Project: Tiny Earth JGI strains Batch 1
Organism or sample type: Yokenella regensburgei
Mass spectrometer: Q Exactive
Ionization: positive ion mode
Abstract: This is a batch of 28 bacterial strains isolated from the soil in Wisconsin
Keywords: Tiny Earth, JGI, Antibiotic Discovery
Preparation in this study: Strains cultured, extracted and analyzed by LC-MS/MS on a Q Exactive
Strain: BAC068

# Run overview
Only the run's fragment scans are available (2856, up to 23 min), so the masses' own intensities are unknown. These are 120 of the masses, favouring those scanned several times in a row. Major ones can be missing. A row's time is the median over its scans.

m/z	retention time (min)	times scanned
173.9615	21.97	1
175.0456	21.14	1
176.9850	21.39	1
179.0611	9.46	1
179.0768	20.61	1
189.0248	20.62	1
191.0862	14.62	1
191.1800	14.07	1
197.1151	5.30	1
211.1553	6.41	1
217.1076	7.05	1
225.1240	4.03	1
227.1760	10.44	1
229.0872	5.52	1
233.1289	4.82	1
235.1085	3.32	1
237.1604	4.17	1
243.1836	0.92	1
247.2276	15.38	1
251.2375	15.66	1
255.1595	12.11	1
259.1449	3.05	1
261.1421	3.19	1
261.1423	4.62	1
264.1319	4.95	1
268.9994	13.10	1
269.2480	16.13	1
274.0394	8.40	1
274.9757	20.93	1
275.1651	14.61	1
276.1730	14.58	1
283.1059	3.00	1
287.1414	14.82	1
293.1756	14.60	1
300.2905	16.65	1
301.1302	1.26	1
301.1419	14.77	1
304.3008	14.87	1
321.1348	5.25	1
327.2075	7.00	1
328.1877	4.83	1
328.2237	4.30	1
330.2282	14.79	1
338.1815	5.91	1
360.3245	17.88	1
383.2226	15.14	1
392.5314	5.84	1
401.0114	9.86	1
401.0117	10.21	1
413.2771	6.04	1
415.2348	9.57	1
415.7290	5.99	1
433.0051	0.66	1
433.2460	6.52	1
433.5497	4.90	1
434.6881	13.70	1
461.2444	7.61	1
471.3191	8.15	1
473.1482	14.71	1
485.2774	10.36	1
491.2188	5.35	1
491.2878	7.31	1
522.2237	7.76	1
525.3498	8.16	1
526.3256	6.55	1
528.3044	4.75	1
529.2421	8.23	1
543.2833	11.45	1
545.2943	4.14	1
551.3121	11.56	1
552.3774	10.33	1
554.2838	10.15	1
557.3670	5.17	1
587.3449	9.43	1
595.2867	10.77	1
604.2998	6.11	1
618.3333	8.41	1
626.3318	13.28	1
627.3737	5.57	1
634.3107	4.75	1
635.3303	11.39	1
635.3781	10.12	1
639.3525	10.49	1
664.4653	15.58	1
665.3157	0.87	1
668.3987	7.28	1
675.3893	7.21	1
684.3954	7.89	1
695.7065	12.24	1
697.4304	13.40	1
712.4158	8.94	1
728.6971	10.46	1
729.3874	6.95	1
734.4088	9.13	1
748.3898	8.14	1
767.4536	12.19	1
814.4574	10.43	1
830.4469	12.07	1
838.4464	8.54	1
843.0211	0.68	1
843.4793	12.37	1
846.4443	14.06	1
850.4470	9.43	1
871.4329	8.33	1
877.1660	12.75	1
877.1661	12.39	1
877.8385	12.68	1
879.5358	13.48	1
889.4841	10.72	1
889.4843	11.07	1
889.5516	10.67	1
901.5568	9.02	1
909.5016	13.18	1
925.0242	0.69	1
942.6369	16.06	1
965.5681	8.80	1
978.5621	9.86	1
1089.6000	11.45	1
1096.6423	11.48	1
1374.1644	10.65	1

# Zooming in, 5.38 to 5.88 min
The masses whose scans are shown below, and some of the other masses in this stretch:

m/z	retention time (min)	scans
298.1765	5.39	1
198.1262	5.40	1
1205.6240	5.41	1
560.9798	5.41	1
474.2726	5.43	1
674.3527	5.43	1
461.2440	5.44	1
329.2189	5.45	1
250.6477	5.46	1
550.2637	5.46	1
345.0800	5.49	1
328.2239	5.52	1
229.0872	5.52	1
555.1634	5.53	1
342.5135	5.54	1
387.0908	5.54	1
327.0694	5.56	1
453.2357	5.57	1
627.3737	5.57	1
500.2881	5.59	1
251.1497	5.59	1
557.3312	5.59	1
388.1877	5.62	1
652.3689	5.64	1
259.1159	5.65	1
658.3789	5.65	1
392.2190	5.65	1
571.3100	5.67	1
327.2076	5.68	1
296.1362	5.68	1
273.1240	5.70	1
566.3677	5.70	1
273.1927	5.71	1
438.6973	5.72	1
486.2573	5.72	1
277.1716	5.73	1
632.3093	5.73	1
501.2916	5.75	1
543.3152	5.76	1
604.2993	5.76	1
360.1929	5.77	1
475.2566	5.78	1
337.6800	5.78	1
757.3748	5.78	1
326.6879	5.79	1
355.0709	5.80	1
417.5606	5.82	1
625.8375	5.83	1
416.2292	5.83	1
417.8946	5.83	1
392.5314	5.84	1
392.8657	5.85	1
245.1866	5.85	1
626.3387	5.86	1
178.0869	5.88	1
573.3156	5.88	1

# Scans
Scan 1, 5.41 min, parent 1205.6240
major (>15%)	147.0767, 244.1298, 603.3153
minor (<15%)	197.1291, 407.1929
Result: Ion C58H85N12O16+, likely [2M+H]+ of C29H42N6O8; structure open. This ion alone may not settle the call. Confidence 0.85.
Assigned peaks:
  m/z 244.1298 C10H18N3O4+
  m/z 197.1291 C10H17N2O2+
  m/z 147.0767 C5H11N2O3+

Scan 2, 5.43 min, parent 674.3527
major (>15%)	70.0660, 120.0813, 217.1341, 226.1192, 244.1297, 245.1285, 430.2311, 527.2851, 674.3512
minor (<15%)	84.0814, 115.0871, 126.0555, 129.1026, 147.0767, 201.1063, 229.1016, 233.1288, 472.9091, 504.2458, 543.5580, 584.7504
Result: Tentatively CC(C)C(NC(=O)C(CO)NC(=O)C(CCC(N)=O)NC(=O)C1CCCN1C(=O)C1CCCN1C(=O)C(N)Cc1ccccc1)C(=O)O or a related isomer (C32H47N7O9, [M+H]+). Confidence 0.52. Likely class: Polypeptides.
Possible structures for C32H47N7O9 [M+H]+ (probability):
  CC(C)C(NC(=O)C(CO)NC(=O)C(CCC(N)=O)NC(=O)C1CCCN1C(=O)C1CCCN1C(=O)C(N)Cc1ccccc1)C(=O)O: 19%
  CC(N)C(=O)NC(C(=O)N1CCCC1C(=O)NC(Cc1ccc(O)cc1)C(=O)N1CCCC1C(=O)NC(CCC(N)=O)C(=O)O)C(C)C: 5%
  CC(C)C(NC(=O)C1CCCN1C(=O)C(N)Cc1ccccc1)C(=O)NC(CO)C(=O)N1CCCC1C(=O)NC(CCC(N)=O)C(=O)O (in silico): 4%
  other: 72%
Assigned peaks:
  m/z 674.3512 C32H48N7O9+ precursor
  m/z 527.2851 C23H39N6O8+
  m/z 504.2458 C24H34N5O7+
  m/z 430.2311 C18H32N5O7+
  m/z 244.1297 C10H18N3O4+
  m/z 233.1288 C13H17N2O2+
  m/z 229.1016 C18H13+
  m/z 226.1192 C10H16N3O3+
  m/z 217.1341 C13H17N2O+
  m/z 147.0767 C5H11N2O3+
  m/z 129.1026 C6H13N2O+
  m/z 126.0555 C6H8NO2+
  m/z 120.0813 C8H10N+
  m/z 115.0871 C5H11N2O+
  m/z 84.0814 C5H10N+
  m/z 70.0660 C4H8N+

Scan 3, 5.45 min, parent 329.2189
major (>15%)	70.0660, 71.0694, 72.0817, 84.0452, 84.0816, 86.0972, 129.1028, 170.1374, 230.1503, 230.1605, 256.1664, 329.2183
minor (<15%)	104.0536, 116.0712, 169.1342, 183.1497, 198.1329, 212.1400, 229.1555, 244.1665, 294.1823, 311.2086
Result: Ion C15H29N4O4+, likely [M+H]+ of C15H28N4O4; structure open. Confidence 0.83.
Assigned peaks:
  m/z 329.2183 C15H29N4O4+ precursor
  m/z 311.2086 C15H27N4O3+ (loss of H2O)
  m/z 294.1823 C15H24N3O3+ (loss of H2O + NH3)
  m/z 256.1664 C12H22N3O3+ (loss of C3H7NO)
  m/z 244.1665 C11H22N3O3+ (loss of C4H7NO)
  m/z 230.1503 C10H20N3O3+ (loss of C5H9NO)
  m/z 229.1555 C11H21N2O3+
  m/z 212.1400 C10H18N3O2+
  m/z 183.1497 C10H19N2O+
  m/z 169.1342 C9H17N2O+
  m/z 129.1028 C6H13N2O+
  m/z 116.0712 C5H10NO2+
  m/z 86.0972 C5H12N+
  m/z 84.0816 C5H10N+
  m/z 84.0452 C4H6NO+
  m/z 72.0817 C4H10N+
  m/z 70.0660 C4H8N+

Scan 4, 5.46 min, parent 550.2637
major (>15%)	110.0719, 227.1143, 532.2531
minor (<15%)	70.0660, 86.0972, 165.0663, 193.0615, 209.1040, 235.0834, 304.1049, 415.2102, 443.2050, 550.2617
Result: Ion formula probably C24H36N7O8+. Confidence 0.67.
Assigned peaks:
  m/z 550.2617 C24H36N7O8+ precursor
  m/z 532.2531 C24H34N7O7+ (loss of H2O)
  m/z 443.2050 C21H27N6O5+
  m/z 304.1049 C13H14N5O4+
  m/z 235.0834 C10H11N4O3+
  m/z 209.1040 C9H13N4O2+
  m/z 193.0615 C9H9N2O3+
  m/z 165.0663 C8H9N2O2+
  m/z 110.0719 C5H8N3+
  m/z 86.0972 C5H12N+
  m/z 70.0660 C4H8N+

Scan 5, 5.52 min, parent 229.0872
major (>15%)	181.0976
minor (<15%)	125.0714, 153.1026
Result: Small ions: 153.1026 C8H13N2O+, 125.0714 C6H9N2O+. No formula scored well. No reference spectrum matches.

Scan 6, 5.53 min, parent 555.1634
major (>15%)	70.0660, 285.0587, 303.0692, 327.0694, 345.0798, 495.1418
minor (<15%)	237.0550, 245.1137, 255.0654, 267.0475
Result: Neutral losses: C2H4O2 to 495.1418. Tentative formulas, best first: C28H31N2O6S2+ 0.08. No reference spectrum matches.

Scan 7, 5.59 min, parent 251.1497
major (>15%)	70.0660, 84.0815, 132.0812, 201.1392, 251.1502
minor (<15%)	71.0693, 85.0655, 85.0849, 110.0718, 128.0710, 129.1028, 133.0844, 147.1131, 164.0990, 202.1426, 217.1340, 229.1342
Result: Small ions: 132.0812 C9H10N+, 129.1028 C6H13N2O+, 84.0815 C5H10N+. No formula scored well. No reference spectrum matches.

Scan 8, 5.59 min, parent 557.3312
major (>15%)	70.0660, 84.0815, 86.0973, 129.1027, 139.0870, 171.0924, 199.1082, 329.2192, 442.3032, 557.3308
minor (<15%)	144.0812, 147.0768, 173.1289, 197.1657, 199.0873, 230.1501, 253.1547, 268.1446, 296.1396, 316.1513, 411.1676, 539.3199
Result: Ion formula probably C25H45N6O8+. Confidence 0.75.
Assigned peaks:
  m/z 557.3308 C25H45N6O8+ precursor
  m/z 539.3199 C25H43N6O7+ (loss of H2O)
  m/z 442.3032 C21H40N5O5+
  m/z 329.2192 C15H29N4O4+
  m/z 316.1513 C13H22N3O6+
  m/z 296.1396 C17H18N3O2+
  m/z 268.1446 C16H18N3O+
  m/z 230.1501 C10H20N3O3+
  m/z 199.1082 C9H15N2O3+
  m/z 199.0873 C12H11N2O+
  m/z 197.1657 C11H21N2O+
  m/z 173.1289 C8H17N2O2+
  m/z 171.0924 C11H11N2+
  m/z 147.0768 C5H11N2O3+
  m/z 144.0812 C10H10N+
  m/z 139.0870 C7H11N2O+
  m/z 129.1027 C6H13N2O+
  m/z 86.0973 C5H12N+
  m/z 84.0815 C5H10N+
  m/z 70.0660 C4H8N+

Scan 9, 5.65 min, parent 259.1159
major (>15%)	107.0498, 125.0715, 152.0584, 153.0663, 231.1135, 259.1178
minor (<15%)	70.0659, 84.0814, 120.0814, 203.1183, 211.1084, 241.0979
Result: Small ions: 153.0663 C7H9N2O2+, 125.0715 C6H9N2O+, 120.0814 C8H10N+, 107.0498 C7H7O+. Tentative formulas, best first: C8H15N6O4+ 0.29. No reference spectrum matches.

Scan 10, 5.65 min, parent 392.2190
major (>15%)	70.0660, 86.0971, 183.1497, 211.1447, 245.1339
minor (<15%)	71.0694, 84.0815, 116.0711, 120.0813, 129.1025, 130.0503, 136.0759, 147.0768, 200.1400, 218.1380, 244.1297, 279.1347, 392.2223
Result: Ion C20H30N3O5+, likely [M+H]+ of C20H29N3O5; structure open. Confidence 0.95.
Possible structures for C20H29N3O5 [M+H]+ (probability):
  Pro-Ile-Tyr, CCC(C)C(NC(=O)C1CCCN1)C(=O)NC(Cc1ccc(O)cc1)C(=O)O: 25%
  Pro-Leu-Tyr, CC(C)CC(NC(=O)C1CCCN1)C(=O)NC(Cc1ccc(O)cc1)C(=O)O: 6%
  other: 69%
Assigned peaks:
  m/z 392.2223 C20H30N3O5+ precursor
  m/z 279.1347 C14H19N2O4+
  m/z 245.1339 C19H17+
  m/z 244.1297 C10H18N3O4+
  m/z 211.1447 C11H19N2O2+
  m/z 200.1400 C9H18N3O2+
  m/z 183.1497 C10H19N2O+
  m/z 147.0768 C5H11N2O3+
  m/z 136.0759 C8H10NO+
  m/z 130.0503 C5H8NO3+
  m/z 129.1025 C6H13N2O+
  m/z 120.0813 C8H10N+
  m/z 116.0711 C5H10NO2+
  m/z 86.0971 C5H12N+
  m/z 84.0815 C5H10N+
  m/z 70.0660 C4H8N+

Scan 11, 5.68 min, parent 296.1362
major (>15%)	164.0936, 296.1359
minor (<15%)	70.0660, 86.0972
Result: Tentatively N6,N6-Dimethyladenosine, CN(C)c1ncnc2c1ncn2C1OC(CO)C(O)C1O (C12H17N5O4, [M+H]+). Confidence 0.57. Likely class: Purine nucleosides.
Possible structures for C12H17N5O4 [M+H]+ (probability):
  N6,N6-Dimethyladenosine, CN(C)c1ncnc2c1ncn2C1OC(CO)C(O)C1O: 57%
  other: 43%
Assigned peaks:
  m/z 296.1359 C12H18N5O4+ precursor
  m/z 164.0936 C7H10N5+
  m/z 86.0972 C5H12N+
  m/z 70.0660 C4H8N+

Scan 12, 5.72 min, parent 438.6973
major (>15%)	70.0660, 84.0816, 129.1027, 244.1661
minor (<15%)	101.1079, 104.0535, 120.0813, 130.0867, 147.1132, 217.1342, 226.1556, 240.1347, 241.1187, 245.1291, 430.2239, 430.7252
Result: Small ions: 147.1132 C6H15N2O2+, 130.0867 C6H12NO2+, 129.1027 C6H13N2O+, 120.0813 C8H10N+, 101.1079 C5H13N2+, 84.0816 C5H10N+. No formula scored well. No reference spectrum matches.

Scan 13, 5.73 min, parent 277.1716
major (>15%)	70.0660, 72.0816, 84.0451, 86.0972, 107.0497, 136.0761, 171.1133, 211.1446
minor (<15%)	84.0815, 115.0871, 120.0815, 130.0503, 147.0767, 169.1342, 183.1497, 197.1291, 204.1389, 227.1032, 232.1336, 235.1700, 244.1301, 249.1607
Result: Small ions: 171.1133 C8H15N2O2+, 120.0815 C8H10N+, 86.0972 C5H12N+, 84.0451 C4H6NO+. No formula scored well. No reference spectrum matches.

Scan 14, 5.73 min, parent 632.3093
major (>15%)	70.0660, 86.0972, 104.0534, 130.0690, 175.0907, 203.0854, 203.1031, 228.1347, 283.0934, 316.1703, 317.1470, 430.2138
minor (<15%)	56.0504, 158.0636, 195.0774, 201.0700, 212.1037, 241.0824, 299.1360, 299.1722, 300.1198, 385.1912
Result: Ion C26H46N7O9S+, likely [M+H]+ of C26H45N7O9S; structure open. A better scan would help confirm this. Confidence 0.85.
Assigned peaks:
  m/z 430.2138 C18H32N5O5S+
  m/z 317.1470 C12H21N4O6+
  m/z 300.1198 C12H18N3O6+
  m/z 299.1722 C13H23N4O4+
  m/z 299.1360 C12H19N4O5+
  m/z 283.0934 C12H15N2O6+
  m/z 241.0824 C10H13N2O5+
  m/z 228.1347 C10H18N3O3+
  m/z 212.1037 C9H14N3O3+
  m/z 203.1031 C8H15N2O4+
  m/z 195.0774 C9H11N2O3+
  m/z 175.0907 C7H15N2OS+
  m/z 158.0636 C7H12NOS+
  m/z 130.0690 C6H12NS+
  m/z 104.0534 C4H10NS+
  m/z 86.0972 C5H12N+
  m/z 70.0660 C4H8N+
  m/z 56.0504 C3H6N+

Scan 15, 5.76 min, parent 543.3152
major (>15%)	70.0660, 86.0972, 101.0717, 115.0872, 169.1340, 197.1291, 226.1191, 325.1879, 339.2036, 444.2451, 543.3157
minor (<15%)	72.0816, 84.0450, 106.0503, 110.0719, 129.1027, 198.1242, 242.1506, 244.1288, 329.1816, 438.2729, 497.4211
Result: Ion C24H43N6O8+, likely [M+H]+ of C24H42N6O8; structure open. Confidence 0.99. Likely class: Polypeptides.
Assigned peaks:
  m/z 543.3157 C24H43N6O8+ precursor
  m/z 438.2729 C21H36N5O5+
  m/z 242.1506 C11H20N3O3+
  m/z 226.1191 C10H16N3O3+
  m/z 198.1242 C9H16N3O2+
  m/z 197.1291 C10H17N2O2+
  m/z 169.1340 C9H17N2O+
  m/z 129.1027 C6H13N2O+
  m/z 115.0872 C5H11N2O+
  m/z 110.0719 C5H8N3+
  m/z 106.0503 C3H8NO3+
  m/z 101.0717 C4H9N2O+
  m/z 86.0972 C5H12N+
  m/z 84.0450 C4H6NO+
  m/z 72.0816 C4H10N+
  m/z 70.0660 C4H8N+

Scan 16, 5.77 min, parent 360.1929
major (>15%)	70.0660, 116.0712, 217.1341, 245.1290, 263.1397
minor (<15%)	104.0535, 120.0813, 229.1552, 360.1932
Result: Ion C19H26N3O4+, likely [M+H]+ of C19H25N3O4; structure open. Confidence 0.99. Likely class: Polypeptides.
Possible structures for C19H25N3O4 [M+H]+ (probability):
  Pro-Phe-Pro, O=C(NC(Cc1ccccc1)C(=O)N1CCCC1C(=O)O)C1CCCN1: 59%
  Phe-Pro-Pro, NC(Cc1ccccc1)C(=O)N1CCCC1C(=O)N1CCCC1C(=O)O: 5%
  other: 36%
Assigned peaks:
  m/z 360.1932 C19H26N3O4+ precursor
  m/z 263.1397 C14H19N2O3+ (loss of C5H7NO)
  m/z 245.1290 C14H17N2O2+
  m/z 229.1552 C11H21N2O3+
  m/z 217.1341 C13H17N2O+
  m/z 120.0813 C8H10N+
  m/z 116.0712 C5H10NO2+
  m/z 70.0660 C4H8N+

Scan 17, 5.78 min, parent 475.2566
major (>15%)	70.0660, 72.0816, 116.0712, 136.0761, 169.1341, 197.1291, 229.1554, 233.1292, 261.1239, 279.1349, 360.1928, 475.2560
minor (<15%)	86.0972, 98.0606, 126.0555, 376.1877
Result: Ion C24H35N4O6+, likely [M+H]+ of C24H34N4O6; structure open. Confidence 0.99. Likely class: Polypeptides.
Possible structures for C24H34N4O6 [M+H]+ (probability):
  CC(C)C(N)C(=O)N1CCCC1C(=O)NC(Cc1ccc(O)cc1)C(=O)N1CCCC1C(=O)O (in silico): 22%
  other: 78%
Assigned peaks:
  m/z 475.2560 C24H35N4O6+ precursor
  m/z 376.1877 C19H26N3O5+ (loss of C5H9NO)
  m/z 360.1928 C19H26N3O4+
  m/z 279.1349 C14H19N2O4+
  m/z 261.1239 C14H17N2O3+
  m/z 233.1292 C13H17N2O2+
  m/z 229.1554 C11H21N2O3+
  m/z 197.1291 C10H17N2O2+
  m/z 169.1341 C9H17N2O+
  m/z 136.0761 C8H10NO+
  m/z 126.0555 C6H8NO2+
  m/z 116.0712 C5H10NO2+
  m/z 98.0606 C5H8NO+
  m/z 86.0972 C5H12N+
  m/z 72.0816 C4H10N+
  m/z 70.0660 C4H8N+

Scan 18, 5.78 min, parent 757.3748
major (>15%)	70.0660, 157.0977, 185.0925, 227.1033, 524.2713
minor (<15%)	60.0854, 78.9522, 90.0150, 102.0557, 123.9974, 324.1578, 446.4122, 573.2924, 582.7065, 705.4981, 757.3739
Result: Ion C32H53N8O13+, likely [M+H]+ of C32H52N8O13; structure open. Confidence 0.72.
Assigned peaks:
  m/z 757.3739 C32H53N8O13+ precursor
  m/z 524.2713 C23H42NO12+
  m/z 324.1578 C16H18N7O+
  m/z 227.1033 C10H15N2O4+
  m/z 185.0925 C8H13N2O3+
  m/z 157.0977 C7H13N2O2+
  m/z 102.0557 C4H8NO2+
  m/z 70.0660 C4H8N+

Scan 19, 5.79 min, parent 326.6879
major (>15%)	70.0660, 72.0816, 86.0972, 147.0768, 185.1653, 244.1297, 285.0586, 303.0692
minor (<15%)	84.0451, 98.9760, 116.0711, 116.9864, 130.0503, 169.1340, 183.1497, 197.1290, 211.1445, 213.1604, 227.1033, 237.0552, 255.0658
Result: Small ions: 86.0972 C5H12N+, 84.0451 C4H6NO+. No formula scored well. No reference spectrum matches.

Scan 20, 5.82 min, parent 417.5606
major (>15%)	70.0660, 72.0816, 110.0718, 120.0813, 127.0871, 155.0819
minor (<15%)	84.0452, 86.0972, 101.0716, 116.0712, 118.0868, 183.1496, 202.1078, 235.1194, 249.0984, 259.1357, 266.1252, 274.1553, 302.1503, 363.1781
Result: Small ions: 155.0819 C7H11N2O2+, 127.0871 C6H11N2O+, 120.0813 C8H10N+, 118.0868 C5H12NO2+, 116.0712 C5H10NO2+, 110.0718 C5H8N3+, 101.0716 C4H9N2O+, 86.0972 C5H12N+, 84.0452 C4H6NO+. No formula scored well. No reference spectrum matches.

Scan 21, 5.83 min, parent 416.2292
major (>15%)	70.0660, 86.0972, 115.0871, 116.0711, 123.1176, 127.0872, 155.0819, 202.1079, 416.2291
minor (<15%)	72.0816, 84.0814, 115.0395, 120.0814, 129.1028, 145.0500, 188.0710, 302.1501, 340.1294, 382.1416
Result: Small ions: 155.0819 C7H11N2O2+, 145.0500 C6H9O4+, 129.1028 C6H13N2O+, 127.0872 C6H11N2O+, 123.1176 C9H15+, 120.0814 C8H10N+, 116.0711 C5H10NO2+, 115.0871 C5H11N2O+, 115.0395 C5H7O3+, 86.0972 C5H12N+, 84.0814 C5H10N+. No formula scored well. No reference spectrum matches.

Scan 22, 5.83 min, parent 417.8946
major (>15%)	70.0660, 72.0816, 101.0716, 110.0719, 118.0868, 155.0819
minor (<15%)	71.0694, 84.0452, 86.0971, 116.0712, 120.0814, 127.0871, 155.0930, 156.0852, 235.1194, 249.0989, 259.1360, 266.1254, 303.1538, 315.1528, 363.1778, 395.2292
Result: Small ions: 155.0930 C6H11N4O+, 155.0819 C7H11N2O2+, 127.0871 C6H11N2O+, 120.0814 C8H10N+, 118.0868 C5H12NO2+, 116.0712 C5H10NO2+, 110.0719 C5H8N3+, 101.0716 C4H9N2O+, 86.0971 C5H12N+, 84.0452 C4H6NO+. No formula scored well. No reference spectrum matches.

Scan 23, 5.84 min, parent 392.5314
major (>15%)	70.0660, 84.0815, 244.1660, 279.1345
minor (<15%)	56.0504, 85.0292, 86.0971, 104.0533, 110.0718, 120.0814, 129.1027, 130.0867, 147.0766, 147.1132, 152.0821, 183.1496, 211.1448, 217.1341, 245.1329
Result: Small ions: 147.1132 C6H15N2O2+, 130.0867 C6H12NO2+, 129.1027 C6H13N2O+, 120.0814 C8H10N+, 110.0718 C5H8N3+, 86.0971 C5H12N+, 85.0292 C4H5O2+, 84.0815 C5H10N+. No formula scored well. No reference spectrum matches.

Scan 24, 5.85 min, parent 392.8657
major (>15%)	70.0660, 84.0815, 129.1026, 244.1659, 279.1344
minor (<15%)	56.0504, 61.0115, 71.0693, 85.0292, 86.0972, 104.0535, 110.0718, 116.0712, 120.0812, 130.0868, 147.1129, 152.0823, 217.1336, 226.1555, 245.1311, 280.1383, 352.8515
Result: Small ions: 152.0823 C7H10N3O+, 147.1129 C6H15N2O2+, 130.0868 C6H12NO2+, 129.1026 C6H13N2O+, 120.0812 C8H10N+, 110.0718 C5H8N3+, 86.0972 C5H12N+, 85.0292 C4H5O2+, 84.0815 C5H10N+. No formula scored well. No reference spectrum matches.

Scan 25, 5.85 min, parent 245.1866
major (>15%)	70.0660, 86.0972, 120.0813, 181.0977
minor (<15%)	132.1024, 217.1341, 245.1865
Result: Ion C12H25N2O3+, likely [M+H]+ of C12H24N2O3; structure open. Confidence 0.99. Likely class: Carboxylic acids and derivatives.
Assigned peaks:
  m/z 245.1865 C12H25N2O3+ precursor
  m/z 132.1024 C6H14NO2+
  m/z 120.0813 C8H10N+
  m/z 86.0972 C5H12N+
  m/z 70.0660 C4H8N+

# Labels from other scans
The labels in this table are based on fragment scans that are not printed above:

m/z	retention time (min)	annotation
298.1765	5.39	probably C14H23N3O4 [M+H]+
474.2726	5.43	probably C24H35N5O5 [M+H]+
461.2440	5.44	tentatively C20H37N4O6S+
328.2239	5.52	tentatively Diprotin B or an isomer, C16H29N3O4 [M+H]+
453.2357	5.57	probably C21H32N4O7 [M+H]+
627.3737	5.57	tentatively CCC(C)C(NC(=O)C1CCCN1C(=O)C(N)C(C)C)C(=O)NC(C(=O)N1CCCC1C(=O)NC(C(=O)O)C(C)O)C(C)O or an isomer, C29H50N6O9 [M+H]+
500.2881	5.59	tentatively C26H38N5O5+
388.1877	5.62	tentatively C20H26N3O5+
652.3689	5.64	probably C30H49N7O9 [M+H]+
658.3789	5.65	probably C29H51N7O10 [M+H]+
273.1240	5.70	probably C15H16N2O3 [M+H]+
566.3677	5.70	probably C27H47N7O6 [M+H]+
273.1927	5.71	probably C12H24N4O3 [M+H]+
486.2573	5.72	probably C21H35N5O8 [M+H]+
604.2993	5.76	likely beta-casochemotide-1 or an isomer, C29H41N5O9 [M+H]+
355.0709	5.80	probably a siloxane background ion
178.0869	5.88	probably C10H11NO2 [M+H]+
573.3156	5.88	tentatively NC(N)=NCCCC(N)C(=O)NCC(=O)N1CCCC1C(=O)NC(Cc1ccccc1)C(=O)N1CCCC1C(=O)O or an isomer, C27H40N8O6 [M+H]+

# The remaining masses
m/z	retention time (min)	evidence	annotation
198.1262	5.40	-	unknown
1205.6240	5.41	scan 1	probably C29H42N6O8 [2M+H]+
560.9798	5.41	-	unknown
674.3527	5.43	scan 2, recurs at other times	tentatively CC(C)C(NC(=O)C(CO)NC(=O)C(CCC(N)=O)NC(=O)C1CCCN1C(=O)C1CCCN1C(=O)C(N)Cc1ccccc1)C(=O)O or an isomer, C32H47N7O9 [M+H]+ (perhaps background, or a peak's tail)
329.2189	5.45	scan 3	probably C15H28N4O4 [M+H]+
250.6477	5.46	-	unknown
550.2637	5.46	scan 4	tentatively C24H36N7O8+
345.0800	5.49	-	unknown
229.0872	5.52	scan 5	unknown
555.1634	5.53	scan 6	unknown
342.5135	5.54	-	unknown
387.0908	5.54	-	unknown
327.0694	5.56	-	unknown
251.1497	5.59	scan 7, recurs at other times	unknown (perhaps background, or a peak's tail)
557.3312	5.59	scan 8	tentatively C25H45N6O8+
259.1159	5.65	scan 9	unknown
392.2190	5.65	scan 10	probably C20H29N3O5 [M+H]+
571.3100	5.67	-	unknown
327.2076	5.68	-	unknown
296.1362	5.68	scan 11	tentatively N6,N6-Dimethyladenosine, C12H17N5O4 [M+H]+
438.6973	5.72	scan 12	unknown
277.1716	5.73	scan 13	unknown
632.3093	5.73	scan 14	probably C26H45N7O9S [M+H]+
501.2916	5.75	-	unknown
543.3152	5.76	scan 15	probably C24H42N6O8 [M+H]+
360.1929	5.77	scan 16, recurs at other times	probably C19H25N3O4 [M+H]+ (perhaps background, or a peak's tail)
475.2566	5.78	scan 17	probably C24H34N4O6 [M+H]+
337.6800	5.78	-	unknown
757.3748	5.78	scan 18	probably C32H52N8O13 [M+H]+
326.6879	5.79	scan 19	unknown
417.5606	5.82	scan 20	unknown
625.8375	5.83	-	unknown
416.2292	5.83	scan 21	unknown
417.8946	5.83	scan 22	unknown
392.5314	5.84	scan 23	unknown
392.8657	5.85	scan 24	unknown
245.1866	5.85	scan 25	probably C12H24N2O3 [M+H]+
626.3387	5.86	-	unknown